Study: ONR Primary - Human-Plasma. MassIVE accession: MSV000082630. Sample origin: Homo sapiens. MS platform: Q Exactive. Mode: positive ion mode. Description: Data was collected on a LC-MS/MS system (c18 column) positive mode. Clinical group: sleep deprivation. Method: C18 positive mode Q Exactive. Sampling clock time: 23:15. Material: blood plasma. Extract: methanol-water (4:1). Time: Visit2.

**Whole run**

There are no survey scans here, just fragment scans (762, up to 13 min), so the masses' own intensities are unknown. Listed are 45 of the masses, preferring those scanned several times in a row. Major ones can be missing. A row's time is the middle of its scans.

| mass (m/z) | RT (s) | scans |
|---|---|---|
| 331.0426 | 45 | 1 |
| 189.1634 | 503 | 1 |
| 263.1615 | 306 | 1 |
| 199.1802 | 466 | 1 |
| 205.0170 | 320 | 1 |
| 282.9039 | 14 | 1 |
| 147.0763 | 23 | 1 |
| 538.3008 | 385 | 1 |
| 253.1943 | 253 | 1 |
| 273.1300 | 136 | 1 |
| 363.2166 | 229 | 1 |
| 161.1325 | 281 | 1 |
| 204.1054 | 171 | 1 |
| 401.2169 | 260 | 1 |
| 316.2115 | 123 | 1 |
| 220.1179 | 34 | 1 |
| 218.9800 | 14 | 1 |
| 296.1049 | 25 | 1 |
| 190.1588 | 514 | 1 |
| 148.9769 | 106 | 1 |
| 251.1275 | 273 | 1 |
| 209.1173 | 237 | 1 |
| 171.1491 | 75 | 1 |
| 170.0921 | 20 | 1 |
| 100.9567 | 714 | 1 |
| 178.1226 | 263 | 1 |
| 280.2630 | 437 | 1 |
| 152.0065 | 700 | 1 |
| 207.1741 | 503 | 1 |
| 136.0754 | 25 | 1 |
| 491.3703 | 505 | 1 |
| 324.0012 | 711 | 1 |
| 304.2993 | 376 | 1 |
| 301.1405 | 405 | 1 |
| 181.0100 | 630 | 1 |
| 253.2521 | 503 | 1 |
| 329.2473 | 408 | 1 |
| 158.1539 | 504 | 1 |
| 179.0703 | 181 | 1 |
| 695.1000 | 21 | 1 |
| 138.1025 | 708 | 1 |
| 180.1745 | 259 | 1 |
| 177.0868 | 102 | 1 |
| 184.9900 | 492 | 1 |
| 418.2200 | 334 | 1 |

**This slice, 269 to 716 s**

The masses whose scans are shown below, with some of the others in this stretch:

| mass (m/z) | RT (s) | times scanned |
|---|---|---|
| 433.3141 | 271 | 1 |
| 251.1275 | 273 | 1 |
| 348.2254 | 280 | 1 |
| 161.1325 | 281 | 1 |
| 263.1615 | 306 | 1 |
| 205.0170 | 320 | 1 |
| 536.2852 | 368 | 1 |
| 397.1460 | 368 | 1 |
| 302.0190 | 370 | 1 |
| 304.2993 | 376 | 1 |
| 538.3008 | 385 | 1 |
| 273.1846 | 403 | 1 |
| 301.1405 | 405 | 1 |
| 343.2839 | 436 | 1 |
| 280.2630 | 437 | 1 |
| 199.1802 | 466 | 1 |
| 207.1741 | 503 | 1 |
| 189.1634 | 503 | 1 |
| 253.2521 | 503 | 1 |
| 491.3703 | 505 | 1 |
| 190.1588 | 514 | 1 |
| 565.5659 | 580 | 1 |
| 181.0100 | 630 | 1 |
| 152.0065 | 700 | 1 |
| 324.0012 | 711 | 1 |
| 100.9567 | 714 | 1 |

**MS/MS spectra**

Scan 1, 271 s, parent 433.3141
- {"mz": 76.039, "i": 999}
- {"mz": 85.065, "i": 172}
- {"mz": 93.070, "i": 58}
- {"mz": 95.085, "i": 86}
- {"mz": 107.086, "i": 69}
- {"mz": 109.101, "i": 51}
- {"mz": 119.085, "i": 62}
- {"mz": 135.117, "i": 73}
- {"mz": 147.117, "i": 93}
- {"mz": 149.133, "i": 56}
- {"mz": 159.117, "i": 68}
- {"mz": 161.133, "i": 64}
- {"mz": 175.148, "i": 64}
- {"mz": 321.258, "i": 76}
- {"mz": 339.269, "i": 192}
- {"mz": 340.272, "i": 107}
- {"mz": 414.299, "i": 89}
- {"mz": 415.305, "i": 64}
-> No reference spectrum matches. Formula: undetermined. By mass alone: 161.133 C12H17+, 159.117 C12H15+, 149.133 C11H17+, 147.117 C11H15+, 135.117 C10H15+, 119.085 C9H11+, 109.101 C8H13+, 107.086 C8H11+, 95.085 C7H11+, 93.070 C7H9+, 85.065 C5H9O+, 76.039 C2H6NO2+.

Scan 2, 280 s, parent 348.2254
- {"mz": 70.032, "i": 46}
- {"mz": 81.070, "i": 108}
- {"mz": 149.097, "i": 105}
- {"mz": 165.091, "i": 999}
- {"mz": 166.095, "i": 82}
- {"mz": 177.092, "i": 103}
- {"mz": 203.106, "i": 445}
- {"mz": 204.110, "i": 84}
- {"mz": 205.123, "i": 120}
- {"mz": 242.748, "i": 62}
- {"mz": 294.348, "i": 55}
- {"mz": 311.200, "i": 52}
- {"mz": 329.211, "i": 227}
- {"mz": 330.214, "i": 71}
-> Ion formula probably C21H31O4+. What was isolated is the M+1 isotope of that ion.

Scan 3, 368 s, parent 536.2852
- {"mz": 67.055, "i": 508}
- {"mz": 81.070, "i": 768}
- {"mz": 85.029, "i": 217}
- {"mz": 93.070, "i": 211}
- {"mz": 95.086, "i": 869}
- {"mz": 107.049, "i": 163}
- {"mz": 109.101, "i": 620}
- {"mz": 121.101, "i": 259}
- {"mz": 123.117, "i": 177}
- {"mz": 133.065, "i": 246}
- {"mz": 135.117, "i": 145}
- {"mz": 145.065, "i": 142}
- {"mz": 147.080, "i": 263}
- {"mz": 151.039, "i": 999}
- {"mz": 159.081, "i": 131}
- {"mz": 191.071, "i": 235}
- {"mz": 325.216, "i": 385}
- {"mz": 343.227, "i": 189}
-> Ion C28H42NO9+, likely [M+NH4]+ of C28H38O9; structure open.
Peak formulas, by exact mass:
343.227 C22H31O3+
325.216 C22H29O2+
191.071 C11H11O3+
159.081 C11H11O+
151.039 C8H7O3+
147.080 C10H11O+
145.065 C10H9O+
135.117 C10H15+
133.065 C9H9O+
123.117 C9H15+
121.101 C9H13+
109.101 C8H13+
107.049 C7H7O+
95.086 C7H11+
93.070 C7H9+
85.029 C4H5O2+
81.070 C6H9+
67.055 C5H7+

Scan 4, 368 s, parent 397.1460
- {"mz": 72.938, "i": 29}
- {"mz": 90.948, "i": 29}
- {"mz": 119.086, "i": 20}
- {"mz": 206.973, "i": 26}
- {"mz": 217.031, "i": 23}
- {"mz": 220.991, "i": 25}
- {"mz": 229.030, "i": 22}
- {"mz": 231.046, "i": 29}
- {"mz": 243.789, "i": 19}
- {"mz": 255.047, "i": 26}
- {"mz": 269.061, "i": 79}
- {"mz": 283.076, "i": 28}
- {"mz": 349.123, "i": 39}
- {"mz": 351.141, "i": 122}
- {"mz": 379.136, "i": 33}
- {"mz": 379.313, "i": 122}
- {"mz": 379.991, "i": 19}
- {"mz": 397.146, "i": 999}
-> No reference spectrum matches. Formula: undetermined. Precursor loses H2O to 379.136, CH2O2 to 351.141. By mass alone: 119.086 C9H11+.

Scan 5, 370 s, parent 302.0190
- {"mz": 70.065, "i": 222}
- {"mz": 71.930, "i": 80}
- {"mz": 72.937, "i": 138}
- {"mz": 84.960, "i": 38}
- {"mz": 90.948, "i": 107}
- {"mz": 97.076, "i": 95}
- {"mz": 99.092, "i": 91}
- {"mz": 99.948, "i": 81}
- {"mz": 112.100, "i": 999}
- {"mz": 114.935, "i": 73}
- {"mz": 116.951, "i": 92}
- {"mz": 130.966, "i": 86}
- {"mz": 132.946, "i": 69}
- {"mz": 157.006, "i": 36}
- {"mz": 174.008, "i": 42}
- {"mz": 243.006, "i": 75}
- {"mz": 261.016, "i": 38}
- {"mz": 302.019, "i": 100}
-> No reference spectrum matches. Formula: undetermined. By mass alone: 99.092 C5H11N2+, 97.076 C5H9N2+, 70.065 C4H8N+. Often a marker: 70.065 (proline immonium); isomers are possible.

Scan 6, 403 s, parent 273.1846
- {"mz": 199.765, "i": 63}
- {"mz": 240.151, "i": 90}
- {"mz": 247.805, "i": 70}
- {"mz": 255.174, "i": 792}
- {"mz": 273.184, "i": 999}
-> [M+H]+ of C18H24O2; best candidate, uncertain: Galaxolidone, CC1COC(=O)c2cc3c(cc21)C(C)(C)C(C)C3(C)C.
Peak formulas, by exact mass:
273.184 precursor
255.174 C18H23O+ loss of H2O
240.151 C17H20O+•
Possible structures for C18H24O2 [M+H]+ (probability):
Galaxolidone, CC1COC(=O)c2cc3c(cc21)C(C)(C)C(C)C3(C)C (0.58)
none of these (0.42)

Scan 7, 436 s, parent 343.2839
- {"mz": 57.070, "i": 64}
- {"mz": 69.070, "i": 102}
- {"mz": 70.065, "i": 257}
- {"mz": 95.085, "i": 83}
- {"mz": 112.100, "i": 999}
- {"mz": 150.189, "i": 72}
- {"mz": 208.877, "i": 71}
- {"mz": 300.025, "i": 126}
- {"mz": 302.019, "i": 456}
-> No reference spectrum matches. Formula: undetermined. By mass alone: 95.085 C7H11+, 70.065 C4H8N+, 69.070 C5H9+, 57.070 C4H9+. Often a marker: 70.065 (proline immonium); isomers are possible.

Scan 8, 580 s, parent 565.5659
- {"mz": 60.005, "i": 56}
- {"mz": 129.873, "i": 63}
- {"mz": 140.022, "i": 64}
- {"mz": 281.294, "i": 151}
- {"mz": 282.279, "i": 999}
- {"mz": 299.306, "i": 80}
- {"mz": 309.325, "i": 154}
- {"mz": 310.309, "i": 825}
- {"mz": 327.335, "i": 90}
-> Likely N-[2-(hexadecanoylamino)ethyl]octadecanamide, CCCCCCCCCCCCCCCCCC(=O)NCCNC(=O)CCCCCCCCCCCCCCC or a close isomer (C36H72N2O2, [M+H]+). Class: Fatty Acyls.
Peak formulas, by exact mass:
310.309 C20H40NO+
309.325 C20H41N2+
299.306 C18H39N2O+
282.279 C18H36NO+
281.294 C18H37N2+

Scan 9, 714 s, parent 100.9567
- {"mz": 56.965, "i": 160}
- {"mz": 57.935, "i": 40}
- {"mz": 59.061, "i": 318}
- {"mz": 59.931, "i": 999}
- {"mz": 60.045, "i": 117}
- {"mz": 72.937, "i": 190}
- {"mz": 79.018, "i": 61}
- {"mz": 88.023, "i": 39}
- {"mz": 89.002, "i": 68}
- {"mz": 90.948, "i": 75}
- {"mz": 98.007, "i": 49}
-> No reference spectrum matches. Formula: undetermined.

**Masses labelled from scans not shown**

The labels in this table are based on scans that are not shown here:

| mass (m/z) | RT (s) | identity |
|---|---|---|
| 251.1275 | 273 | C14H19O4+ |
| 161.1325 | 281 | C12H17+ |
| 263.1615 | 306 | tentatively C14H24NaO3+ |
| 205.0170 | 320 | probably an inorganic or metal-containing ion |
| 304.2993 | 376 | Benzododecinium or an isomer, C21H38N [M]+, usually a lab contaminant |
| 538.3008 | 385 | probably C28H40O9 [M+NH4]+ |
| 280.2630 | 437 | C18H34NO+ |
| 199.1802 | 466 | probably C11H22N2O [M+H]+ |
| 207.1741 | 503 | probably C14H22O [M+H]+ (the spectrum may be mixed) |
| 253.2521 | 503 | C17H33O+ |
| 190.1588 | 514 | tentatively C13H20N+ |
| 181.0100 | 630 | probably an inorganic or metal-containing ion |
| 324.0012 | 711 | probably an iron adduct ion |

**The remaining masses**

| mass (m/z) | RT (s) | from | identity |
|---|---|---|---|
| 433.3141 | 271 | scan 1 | unassigned |
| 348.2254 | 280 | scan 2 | perhaps an isotope peak of C21H31O4+ |
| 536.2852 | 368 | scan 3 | probably C28H38O9 [M+NH4]+ |
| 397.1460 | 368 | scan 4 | unassigned |
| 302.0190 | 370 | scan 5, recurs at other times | unassigned (perhaps background, or a peak's tail) |
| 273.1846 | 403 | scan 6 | tentatively Galaxolidone, C18H24O2 [M+H]+, usually a lab contaminant |
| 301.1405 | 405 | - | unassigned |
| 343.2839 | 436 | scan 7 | unassigned |
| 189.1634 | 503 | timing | probably [M+H-H2O]+ of the molecule that gives 207.1741 (C14H22O) |
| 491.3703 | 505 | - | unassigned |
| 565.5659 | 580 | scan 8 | likely N-[2-(hexadecanoylamino)ethyl]octadecanamide or an isomer, C36H72N2O2 [M+H]+, usually a lab contaminant |
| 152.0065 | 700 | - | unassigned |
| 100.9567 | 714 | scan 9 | unassigned |

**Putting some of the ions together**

- At 503 s, 2 masses probably come from one molecule, C14H22O: 207.1741 [M+H]+ and 189.1634 [M+H-H2O]+.